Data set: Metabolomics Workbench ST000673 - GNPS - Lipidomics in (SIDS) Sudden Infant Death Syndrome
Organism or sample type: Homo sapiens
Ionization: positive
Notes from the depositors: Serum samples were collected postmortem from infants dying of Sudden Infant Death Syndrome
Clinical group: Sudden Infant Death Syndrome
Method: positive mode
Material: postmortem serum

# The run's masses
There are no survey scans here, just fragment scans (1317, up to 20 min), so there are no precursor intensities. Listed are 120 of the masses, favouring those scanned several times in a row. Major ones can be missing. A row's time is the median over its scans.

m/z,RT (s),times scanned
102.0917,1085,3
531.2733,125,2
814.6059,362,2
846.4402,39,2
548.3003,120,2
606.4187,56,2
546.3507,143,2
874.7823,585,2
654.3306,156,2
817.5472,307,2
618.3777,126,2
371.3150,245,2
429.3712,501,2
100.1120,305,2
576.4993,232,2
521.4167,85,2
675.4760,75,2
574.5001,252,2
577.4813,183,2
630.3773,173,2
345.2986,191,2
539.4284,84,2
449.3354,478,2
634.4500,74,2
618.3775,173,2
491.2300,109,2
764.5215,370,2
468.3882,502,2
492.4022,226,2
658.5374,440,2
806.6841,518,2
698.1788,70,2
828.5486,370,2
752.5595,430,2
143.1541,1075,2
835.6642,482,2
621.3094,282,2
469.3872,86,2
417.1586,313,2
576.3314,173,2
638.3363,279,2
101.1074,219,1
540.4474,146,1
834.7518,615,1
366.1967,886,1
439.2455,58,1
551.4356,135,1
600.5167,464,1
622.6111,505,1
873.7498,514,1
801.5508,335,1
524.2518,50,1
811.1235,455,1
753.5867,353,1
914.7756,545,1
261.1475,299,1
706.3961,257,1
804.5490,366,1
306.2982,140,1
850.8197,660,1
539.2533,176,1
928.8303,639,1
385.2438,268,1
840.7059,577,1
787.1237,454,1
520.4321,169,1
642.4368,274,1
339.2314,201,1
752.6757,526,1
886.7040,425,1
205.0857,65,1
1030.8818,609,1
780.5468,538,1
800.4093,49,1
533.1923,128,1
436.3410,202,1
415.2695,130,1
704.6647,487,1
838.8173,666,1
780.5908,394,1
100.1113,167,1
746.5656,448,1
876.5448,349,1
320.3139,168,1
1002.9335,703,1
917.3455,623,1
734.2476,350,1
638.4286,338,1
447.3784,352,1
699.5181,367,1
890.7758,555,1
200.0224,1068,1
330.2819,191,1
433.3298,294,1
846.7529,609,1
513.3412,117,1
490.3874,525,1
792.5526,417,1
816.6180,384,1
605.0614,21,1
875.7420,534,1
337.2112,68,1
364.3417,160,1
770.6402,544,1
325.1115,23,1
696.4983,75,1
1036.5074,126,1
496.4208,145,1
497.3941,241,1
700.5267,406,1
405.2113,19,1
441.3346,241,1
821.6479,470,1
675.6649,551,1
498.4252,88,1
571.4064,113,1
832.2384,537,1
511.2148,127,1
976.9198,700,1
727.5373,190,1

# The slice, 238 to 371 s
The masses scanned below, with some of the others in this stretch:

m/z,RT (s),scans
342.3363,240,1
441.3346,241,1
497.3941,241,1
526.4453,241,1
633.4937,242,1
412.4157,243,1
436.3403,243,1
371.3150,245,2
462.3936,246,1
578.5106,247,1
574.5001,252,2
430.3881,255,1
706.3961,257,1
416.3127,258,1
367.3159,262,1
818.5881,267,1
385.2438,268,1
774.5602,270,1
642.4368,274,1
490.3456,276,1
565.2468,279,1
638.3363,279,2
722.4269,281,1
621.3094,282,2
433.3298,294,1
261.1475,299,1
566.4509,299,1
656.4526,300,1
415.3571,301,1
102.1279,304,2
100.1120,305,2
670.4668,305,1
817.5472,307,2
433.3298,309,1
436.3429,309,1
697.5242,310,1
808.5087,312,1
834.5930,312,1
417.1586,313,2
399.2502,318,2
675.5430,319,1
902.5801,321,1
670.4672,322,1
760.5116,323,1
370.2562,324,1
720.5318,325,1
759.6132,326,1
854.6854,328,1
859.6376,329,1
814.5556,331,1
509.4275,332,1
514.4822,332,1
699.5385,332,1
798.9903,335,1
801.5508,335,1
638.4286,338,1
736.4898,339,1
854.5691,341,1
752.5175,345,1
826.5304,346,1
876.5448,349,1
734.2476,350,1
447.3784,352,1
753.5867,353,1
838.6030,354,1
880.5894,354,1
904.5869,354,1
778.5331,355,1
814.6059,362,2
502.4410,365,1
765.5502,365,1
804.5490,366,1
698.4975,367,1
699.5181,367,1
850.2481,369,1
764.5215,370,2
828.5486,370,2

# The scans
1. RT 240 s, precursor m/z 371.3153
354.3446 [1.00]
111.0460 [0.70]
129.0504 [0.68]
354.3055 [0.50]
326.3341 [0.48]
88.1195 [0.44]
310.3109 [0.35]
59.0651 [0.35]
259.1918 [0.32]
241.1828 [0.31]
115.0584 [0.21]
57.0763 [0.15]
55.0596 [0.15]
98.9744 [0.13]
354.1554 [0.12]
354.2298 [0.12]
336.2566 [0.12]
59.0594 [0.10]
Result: Ion formula probably C22H43O4+. This scan alone may not settle the call.

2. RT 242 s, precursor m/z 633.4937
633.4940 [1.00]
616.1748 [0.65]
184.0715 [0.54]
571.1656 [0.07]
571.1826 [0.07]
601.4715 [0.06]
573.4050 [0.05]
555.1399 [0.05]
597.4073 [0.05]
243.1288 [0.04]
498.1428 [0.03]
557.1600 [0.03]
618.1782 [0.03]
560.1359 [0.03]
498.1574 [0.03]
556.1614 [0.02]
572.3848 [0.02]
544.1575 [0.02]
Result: Level 3: SM 29:1;O2 | C34H69N2O6P | [M+H]+.
Annotated peaks: m/z 633.4940 C34H70N2O6P+ precursor; m/z 601.4715 C33H66N2O5P+ loss of CH4O

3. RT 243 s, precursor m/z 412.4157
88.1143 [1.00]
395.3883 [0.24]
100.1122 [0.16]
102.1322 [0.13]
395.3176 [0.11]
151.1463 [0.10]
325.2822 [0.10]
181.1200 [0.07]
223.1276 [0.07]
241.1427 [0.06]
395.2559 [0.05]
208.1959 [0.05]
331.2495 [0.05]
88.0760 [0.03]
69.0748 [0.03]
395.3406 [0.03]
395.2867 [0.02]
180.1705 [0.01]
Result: Ion formula probably C26H54NO2+. This scan alone may not settle the call.

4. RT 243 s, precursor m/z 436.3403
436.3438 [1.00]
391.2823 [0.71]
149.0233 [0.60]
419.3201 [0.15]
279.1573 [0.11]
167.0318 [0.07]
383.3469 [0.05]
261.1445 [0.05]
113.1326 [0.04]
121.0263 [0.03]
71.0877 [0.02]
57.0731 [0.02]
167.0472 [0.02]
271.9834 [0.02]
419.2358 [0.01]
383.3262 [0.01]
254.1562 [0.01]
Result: C26H46NO4+; most likely C26H42O4 as [M+NH4]+. No structure assigned.
Annotated peaks: m/z 436.3438 C26H46NO4+ precursor; m/z 391.2823 C24H39O4+ loss of C2H7N; m/z 279.1573 C16H23O4+; m/z 149.0233 C8H5O3+; m/z 113.1326 C8H17+

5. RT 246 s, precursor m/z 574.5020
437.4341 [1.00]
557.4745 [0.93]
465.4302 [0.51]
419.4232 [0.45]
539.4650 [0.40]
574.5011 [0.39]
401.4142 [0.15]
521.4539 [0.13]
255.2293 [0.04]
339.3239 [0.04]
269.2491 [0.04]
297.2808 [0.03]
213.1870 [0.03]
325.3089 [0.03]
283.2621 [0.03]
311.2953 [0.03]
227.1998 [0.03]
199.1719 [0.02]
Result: C33H68NO6+; most likely C33H64O6 as [M+NH4]+. No structure assigned. Class: Fatty Acyls.
Annotated peaks: m/z 574.5011 C33H68NO6+ precursor; m/z 557.4745 C33H65O6+ loss of NH3; m/z 539.4650 C33H63O5+ loss of H2O + NH3; m/z 521.4539 C33H61O4+ loss of 2 H2O + NH3; m/z 465.4302 C30H57O3+; m/z 437.4341 C29H57O2+

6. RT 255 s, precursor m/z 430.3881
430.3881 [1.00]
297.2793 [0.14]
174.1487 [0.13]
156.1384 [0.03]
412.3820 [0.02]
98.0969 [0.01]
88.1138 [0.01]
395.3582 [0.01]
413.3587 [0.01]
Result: Ion formula C25H52NO4+; adduct and structure open. Class: Fatty Acyls.
Annotated peaks: m/z 430.3881 C25H52NO4+ precursor; m/z 297.2793 C19H37O2+; m/z 174.1487 C9H20NO2+; m/z 156.1384 C9H18NO+; m/z 98.0969 C6H12N+

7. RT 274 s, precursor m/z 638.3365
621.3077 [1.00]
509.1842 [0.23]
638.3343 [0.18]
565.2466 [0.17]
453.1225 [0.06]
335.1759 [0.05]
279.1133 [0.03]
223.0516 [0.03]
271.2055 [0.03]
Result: Ion formula probably C33H54NO7P2+.
Ranked candidates for C33H50O7P2 [M+NH4]+: 0.34 CC(C)(C)c1ccc(OP2OCC3(CO2)COP(=O)(Oc2ccc(C(C)(C)C)cc2C(C)(C)C)OC3)c(C(C)(C)C)c1; 0.66 something else
Annotated peaks: m/z 638.3343 C33H54NO7P2+ precursor; m/z 621.3077 C33H51O7P2+ loss of NH3; m/z 565.2466 C29H43O7P2+ loss of C4H11N; m/z 509.1842 C25H35O7P2+; m/z 453.1225 C21H27O7P2+

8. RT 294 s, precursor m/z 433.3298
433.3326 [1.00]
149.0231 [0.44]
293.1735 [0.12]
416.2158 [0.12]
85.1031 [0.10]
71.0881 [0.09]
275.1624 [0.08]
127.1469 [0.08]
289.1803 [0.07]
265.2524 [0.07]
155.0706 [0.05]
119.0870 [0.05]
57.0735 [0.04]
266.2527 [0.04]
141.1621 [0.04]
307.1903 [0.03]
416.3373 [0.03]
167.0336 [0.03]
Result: C27H45O4+; most likely C27H44O4 as [M+H]+. No structure assigned. Class: Benzene and substituted derivatives.
Ranked candidates for C27H44O4 [M+H]+: 0.14 2-O-decyl 1-O-nonyl benzene-1,2-dicarboxylate, CCCCCCCCCCOC(=O)c1ccccc1C(=O)OCCCCCCCCC; 0.86 something else
Annotated peaks: m/z 433.3326 C27H45O4+ precursor; m/z 307.1903 C18H27O4+; m/z 293.1735 C17H25O4+; m/z 289.1803 C18H25O3+; m/z 275.1624 C17H23O3+; m/z 265.2524 C18H33O+; m/z 167.0336 C8H7O4+; m/z 155.0706 C8H11O3+; m/z 149.0231 C8H5O3+

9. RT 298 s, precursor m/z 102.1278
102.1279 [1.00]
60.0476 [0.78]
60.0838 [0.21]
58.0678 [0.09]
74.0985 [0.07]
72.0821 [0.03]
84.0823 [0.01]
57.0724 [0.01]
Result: Ion formula probably C6H16N+.

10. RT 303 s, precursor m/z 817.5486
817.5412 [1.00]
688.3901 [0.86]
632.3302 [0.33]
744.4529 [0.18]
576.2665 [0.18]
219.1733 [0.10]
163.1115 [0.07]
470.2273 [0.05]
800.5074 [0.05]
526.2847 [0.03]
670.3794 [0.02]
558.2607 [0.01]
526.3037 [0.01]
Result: Ion formula probably C48H73N4O7+. This scan alone may not settle the call.

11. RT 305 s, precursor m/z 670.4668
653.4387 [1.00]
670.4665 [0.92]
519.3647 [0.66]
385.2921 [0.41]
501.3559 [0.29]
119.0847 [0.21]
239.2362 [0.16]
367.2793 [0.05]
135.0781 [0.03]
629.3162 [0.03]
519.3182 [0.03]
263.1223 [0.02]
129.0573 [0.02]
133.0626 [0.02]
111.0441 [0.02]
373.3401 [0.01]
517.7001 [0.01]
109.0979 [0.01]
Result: Ion formula probably C40H64NO7+.
Annotated peaks: m/z 670.4665 C40H64NO7+ precursor; m/z 653.4387 C40H61O7+ loss of NH3; m/z 519.3647 C31H51O6+; m/z 501.3559 C31H49O5+; m/z 239.2362 C16H31O+; m/z 119.0847 C9H11+

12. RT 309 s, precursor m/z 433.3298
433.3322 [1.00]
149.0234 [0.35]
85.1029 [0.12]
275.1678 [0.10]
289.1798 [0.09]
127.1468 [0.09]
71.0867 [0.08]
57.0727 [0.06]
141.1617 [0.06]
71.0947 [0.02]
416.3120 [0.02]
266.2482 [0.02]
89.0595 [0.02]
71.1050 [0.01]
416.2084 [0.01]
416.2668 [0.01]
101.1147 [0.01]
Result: Ion formula probably C27H45O4+. This spectrum alone may not be enough to confirm it.

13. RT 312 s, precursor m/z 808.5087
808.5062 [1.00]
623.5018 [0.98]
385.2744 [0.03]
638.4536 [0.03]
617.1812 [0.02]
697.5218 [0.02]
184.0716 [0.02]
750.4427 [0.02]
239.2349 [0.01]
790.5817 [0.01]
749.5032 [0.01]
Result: Level 3: PS 38:6 | C44H74NO10P | [M+H]+.

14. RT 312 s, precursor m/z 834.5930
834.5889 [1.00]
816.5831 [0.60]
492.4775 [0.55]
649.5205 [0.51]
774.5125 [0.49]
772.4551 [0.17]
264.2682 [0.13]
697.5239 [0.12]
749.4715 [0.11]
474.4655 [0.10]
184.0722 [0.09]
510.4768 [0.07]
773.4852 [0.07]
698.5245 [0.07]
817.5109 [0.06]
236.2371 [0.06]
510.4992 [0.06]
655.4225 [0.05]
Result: C44H84NO13+; most likely C44H83NO13 as [M+H]+. No structure assigned. Class: Sphingolipids.
Annotated peaks: m/z 834.5889 C44H84NO13+ precursor; m/z 816.5831 C44H82NO12+ loss of H2O; m/z 774.5125 C41H74O13+•; m/z 697.5239 C40H73O9+; m/z 655.4225 C32H63O13+; m/z 649.5205 C36H73O9+; m/z 492.4775 C32H62NO2+; m/z 474.4655 C32H60NO+; m/z 264.2682 C18H34N+; m/z 236.2371 C16H30N+

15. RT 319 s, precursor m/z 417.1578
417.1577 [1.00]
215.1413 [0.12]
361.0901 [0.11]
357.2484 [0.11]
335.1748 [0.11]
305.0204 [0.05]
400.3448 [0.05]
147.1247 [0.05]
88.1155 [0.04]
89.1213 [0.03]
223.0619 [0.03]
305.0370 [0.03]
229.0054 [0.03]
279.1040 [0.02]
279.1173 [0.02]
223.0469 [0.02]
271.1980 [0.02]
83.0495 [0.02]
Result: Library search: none. Formula: undetermined. By mass alone: 147.1247 C5H15N4O+, 83.0495 C5H7O+.

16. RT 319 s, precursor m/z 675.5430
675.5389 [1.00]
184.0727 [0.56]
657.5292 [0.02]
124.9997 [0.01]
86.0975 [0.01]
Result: C37H76N2O6P+; most likely C37H75N2O6P as [M+H]+. No structure assigned. Class: Sphingolipids.
Annotated peaks: m/z 675.5389 C37H76N2O6P+ precursor; m/z 184.0727 C5H15NO4P+

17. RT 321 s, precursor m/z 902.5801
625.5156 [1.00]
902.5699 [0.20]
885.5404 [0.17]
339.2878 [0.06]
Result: Ion formula probably C45H85NNaO15+. Another ion of the same compound would help confirm this.
Annotated peaks: m/z 902.5699 C45H85NNaO15+ precursor; m/z 625.5156 C39H70NaO4+

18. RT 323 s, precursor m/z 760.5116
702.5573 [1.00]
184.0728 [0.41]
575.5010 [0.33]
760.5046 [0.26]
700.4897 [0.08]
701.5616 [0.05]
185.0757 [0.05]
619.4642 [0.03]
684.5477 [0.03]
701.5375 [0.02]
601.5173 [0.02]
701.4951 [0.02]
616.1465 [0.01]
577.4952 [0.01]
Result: phosphatidylserine; PS 34:2; C40H74NO10P; [M+H]+.
Annotated peaks: m/z 760.5046 C40H75NO10P+ precursor; m/z 700.4897 C38H71NO8P+ loss of C2H4O2; m/z 575.5010 C37H67O4+

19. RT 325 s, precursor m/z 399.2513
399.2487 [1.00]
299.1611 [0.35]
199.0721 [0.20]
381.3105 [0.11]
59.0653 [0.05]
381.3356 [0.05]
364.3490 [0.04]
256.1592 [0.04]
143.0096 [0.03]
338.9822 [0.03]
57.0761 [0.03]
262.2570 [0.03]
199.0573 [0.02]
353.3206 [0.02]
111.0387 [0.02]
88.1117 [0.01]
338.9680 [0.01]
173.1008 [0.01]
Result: Likely Tri(butoxyethyl)phosphate, CCCCOCCOP(=O)(OCCOCCCC)OCCOCCCC or a close isomer (C18H39O7P, [M+H]+). Class: Organic phosphoric acids and derivatives. This scan alone may not settle the call.
Ranked candidates for C18H39O7P [M+H]+: 0.38 Tri(butoxyethyl)phosphate, CCCCOCCOP(=O)(OCCOCCCC)OCCOCCCC; 0.07 tris[1-(2-methylpropoxy)ethyl] phosphate, CC(C)COC(C)OP(=O)(OC(C)OCC(C)C)OC(C)OCC(C)C; 0.05 tris(1-propoxypropyl) phosphate, CCCOC(CC)OP(=O)(OC(CC)OCCC)OC(CC)OCCC; 0.50 something else
Annotated peaks: m/z 399.2487 C18H40O7P+ precursor; m/z 299.1611 C12H28O6P+; m/z 199.0721 C6H16O5P+; m/z 143.0096 C2H8O5P+

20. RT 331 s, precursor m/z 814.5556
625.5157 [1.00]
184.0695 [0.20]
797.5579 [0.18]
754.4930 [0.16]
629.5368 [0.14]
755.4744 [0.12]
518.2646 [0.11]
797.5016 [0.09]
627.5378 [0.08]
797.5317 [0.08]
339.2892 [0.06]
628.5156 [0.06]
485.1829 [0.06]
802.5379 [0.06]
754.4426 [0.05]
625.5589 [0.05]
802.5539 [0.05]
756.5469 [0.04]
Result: Lipid: PG 38:5 (C44H77O10P, [M+NH4]+).
Annotated peaks: m/z 797.5579 C44H80NO9P+•; m/z 797.5317 C44H78O10P+ loss of NH3; m/z 629.5368 C37H73O7+; m/z 628.5156 C36H70NO7+; m/z 627.5378 C41H71O4+; m/z 625.5589 C42H73O3+; m/z 518.2646 C25H43O9P+•; m/z 339.2892 C21H39O3+

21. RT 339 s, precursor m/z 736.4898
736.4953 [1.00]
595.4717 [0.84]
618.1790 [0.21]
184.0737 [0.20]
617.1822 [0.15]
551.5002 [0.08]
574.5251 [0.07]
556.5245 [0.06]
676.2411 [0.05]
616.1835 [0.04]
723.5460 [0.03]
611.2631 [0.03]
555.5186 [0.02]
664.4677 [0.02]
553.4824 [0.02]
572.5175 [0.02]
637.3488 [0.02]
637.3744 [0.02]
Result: Ion formula C41H71NO8P+; adduct and structure open. Class: Glycerophospholipids.
Annotated peaks: m/z 736.4953 C41H71NO8P+ precursor; m/z 595.4717 C39H63O4+; m/z 551.5002 C35H67O4+; m/z 184.0737 C5H15NO4P+

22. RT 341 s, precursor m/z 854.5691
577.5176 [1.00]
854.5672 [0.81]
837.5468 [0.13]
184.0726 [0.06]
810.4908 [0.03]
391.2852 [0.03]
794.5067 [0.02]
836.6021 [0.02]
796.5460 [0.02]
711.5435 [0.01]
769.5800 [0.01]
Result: Fragments are those of a phosphatidylinositol. Mass fits PI 34:1, C43H81O13P, as [M+NH4]+.
Annotated peaks: m/z 854.5672 C43H85NO13P+ precursor; m/z 837.5468 C43H82O13P+ loss of NH3; m/z 577.5176 C37H69O4+

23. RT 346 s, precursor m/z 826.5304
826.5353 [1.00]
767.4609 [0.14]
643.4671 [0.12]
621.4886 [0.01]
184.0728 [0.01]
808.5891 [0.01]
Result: C46H78NNaO8P+; most likely C46H78NO8P as [M+Na]+. No structure assigned.
Annotated peaks: m/z 826.5353 C46H78NNaO8P+ precursor; m/z 767.4609 C43H69NaO8P+ loss of C3H9N

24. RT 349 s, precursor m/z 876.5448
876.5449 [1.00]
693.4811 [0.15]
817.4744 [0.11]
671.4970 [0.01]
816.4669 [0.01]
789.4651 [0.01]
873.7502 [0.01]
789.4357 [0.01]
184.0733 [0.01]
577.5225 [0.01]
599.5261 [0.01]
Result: C50H80NNaO8P+; most likely C50H80NO8P as [M+Na]+. No structure assigned.
Annotated peaks: m/z 876.5449 C50H80NNaO8P+ precursor; m/z 817.4744 C47H71NaO8P+ loss of C3H9N

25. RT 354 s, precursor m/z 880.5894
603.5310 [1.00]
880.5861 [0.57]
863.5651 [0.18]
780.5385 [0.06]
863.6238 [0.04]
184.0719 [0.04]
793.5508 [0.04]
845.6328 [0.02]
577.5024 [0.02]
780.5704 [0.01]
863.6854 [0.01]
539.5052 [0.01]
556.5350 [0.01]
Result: PI 36:2, C45H83O13P, [M+NH4]+; phosphatidylinositol by its class-specific fragments.
Annotated peaks: m/z 880.5861 C45H87NO13P+ precursor; m/z 863.5651 C45H84O13P+ loss of NH3; m/z 780.5385 C40H79NO11P+; m/z 603.5310 C39H71O4+

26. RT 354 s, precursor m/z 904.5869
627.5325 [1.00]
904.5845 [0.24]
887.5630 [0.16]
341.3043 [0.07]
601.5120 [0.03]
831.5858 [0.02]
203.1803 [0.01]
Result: phosphatidylinositol; PI 38:4; C47H83O13P; [M+NH4]+.
Annotated peaks: m/z 904.5845 C47H87NO13P+ precursor; m/z 887.5630 C47H84O13P+ loss of NH3; m/z 627.5325 C41H71O4+; m/z 341.3043 C21H41O3+

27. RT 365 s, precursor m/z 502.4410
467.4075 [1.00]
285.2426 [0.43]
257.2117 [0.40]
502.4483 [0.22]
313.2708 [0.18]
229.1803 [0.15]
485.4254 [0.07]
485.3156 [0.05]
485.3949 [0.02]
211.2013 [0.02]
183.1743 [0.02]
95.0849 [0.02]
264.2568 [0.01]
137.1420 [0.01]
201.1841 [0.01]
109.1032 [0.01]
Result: C29H60NO5+; most likely C29H56O5 as [M+NH4]+. No structure assigned. Class: Glycerolipids.
Annotated peaks: m/z 502.4483 C29H60NO5+ precursor; m/z 467.4075 C29H55O4+ loss of H2O + NH3; m/z 285.2426 C17H33O3+; m/z 257.2117 C15H29O3+; m/z 229.1803 C13H25O3+

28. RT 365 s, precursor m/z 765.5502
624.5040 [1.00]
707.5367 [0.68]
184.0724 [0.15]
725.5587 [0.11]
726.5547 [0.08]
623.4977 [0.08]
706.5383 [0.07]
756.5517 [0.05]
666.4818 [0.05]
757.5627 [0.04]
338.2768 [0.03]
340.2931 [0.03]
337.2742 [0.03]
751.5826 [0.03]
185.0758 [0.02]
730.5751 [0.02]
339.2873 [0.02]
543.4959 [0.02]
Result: Tentatively the lipid SM 38:6;O3 (C43H77N2O7P, [M+H]+).
Annotated peaks: m/z 707.5367 C42H76O6P+ loss of CH2N2O; m/z 666.4818 C38H69NO6P+ loss of C5H9NO; m/z 184.0724 C5H15NO4P+

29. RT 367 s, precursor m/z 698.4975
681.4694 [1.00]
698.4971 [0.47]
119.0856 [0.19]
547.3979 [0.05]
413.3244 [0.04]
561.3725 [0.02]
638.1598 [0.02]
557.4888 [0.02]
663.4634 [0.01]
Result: Ion formula probably C42H68NO7+.
Ranked candidates for C42H64O7 [M+NH4]+: 0.14 CCCCCCCCCCCCCCCCCC(=O)OCC(O)C1OC(c2ccc(C)c(C)c2)OC2COC(c3ccc(C)c(C)c3)OC21; 0.86 something else
Annotated peaks: m/z 698.4971 C42H68NO7+ precursor; m/z 681.4694 C42H65O7+ loss of NH3; m/z 547.3979 C33H55O6+; m/z 119.0856 C9H11+

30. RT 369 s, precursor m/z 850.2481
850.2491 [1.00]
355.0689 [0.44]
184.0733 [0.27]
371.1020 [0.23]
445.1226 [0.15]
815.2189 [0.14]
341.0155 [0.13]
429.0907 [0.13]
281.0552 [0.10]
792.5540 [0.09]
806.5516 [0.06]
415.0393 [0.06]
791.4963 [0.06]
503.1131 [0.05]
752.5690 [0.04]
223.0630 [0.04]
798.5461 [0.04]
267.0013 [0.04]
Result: Likely siloxane background ion. This scan alone may not settle the call.

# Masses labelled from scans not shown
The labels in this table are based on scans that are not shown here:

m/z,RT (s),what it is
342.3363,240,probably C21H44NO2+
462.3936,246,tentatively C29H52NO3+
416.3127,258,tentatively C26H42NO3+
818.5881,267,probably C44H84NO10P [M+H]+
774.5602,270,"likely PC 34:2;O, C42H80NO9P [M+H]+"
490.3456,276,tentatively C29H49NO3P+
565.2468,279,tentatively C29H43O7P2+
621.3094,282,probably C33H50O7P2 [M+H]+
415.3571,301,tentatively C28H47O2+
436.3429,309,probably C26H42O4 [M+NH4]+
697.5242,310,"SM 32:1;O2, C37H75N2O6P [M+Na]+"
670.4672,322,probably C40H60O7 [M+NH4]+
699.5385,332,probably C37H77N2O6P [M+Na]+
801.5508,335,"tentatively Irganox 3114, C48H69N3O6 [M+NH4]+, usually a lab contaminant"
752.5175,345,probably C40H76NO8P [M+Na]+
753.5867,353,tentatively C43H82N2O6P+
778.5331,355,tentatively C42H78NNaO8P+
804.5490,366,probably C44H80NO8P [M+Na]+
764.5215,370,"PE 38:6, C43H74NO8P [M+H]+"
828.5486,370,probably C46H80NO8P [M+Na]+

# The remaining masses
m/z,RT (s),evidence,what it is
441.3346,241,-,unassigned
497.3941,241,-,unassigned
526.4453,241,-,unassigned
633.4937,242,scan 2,"SM 29:1;O2, C34H69N2O6P [M+H]+"
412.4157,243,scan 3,tentatively C26H54NO2+
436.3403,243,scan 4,probably C26H42O4 [M+NH4]+
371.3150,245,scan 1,tentatively C22H43O4+
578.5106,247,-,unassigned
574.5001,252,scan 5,probably C33H64O6 [M+NH4]+
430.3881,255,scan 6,C25H52NO4+
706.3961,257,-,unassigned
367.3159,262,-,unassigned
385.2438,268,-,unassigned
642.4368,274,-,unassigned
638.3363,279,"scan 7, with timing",probably [M+NH4]+ of the molecule that gives 621.3094 (C33H50O7P2)
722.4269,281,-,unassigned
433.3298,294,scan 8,probably C27H44O4 [M+H]+
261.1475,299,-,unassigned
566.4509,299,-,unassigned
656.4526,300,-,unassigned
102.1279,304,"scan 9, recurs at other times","tentatively C6H16N+ (perhaps background, or a peak's tail)"
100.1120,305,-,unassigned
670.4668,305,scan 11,tentatively C40H64NO7+
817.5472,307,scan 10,tentatively C48H73N4O7+
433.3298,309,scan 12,tentatively C27H45O4+
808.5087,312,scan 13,"PS 38:6, C44H74NO10P [M+H]+"
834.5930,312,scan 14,probably C44H83NO13 [M+H]+
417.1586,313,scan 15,unassigned
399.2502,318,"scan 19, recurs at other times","likely Tri(butoxyethyl)phosphate or an isomer, C18H39O7P [M+H]+, usually a lab contaminant (perhaps background, or a peak's tail)"
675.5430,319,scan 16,probably C37H75N2O6P [M+H]+
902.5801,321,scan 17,tentatively C45H85NNaO15+
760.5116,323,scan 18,"PS 34:2, C40H74NO10P [M+H]+"
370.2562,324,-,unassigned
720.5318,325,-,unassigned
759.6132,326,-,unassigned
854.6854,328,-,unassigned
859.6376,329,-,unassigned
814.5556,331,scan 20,"PG 38:5 or its isomer BMP, C44H77O10P [M+NH4]+"
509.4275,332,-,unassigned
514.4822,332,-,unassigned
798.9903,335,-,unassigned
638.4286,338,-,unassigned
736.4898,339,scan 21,C41H71NO8P+
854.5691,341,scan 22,"PI 34:1, C43H81O13P [M+NH4]+"
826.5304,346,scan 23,probably C46H78NO8P [M+Na]+
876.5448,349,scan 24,probably C50H80NO8P [M+Na]+
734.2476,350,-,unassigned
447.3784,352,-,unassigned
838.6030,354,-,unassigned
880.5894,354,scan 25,"PI 36:2, C45H83O13P [M+NH4]+"
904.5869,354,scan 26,"PI 38:4, C47H83O13P [M+NH4]+"
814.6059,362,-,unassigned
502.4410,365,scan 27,probably C29H56O5 [M+NH4]+
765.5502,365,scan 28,"tentatively SM 38:6;O3, C43H77N2O7P [M+H]+"
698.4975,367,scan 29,tentatively C42H68NO7+
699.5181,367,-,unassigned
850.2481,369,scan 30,probably a siloxane background ion

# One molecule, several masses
- At 282 s, 2 masses probably come from one molecule, C33H50O7P2: 621.3094 [M+H]+ and 638.3363 [M+NH4]+.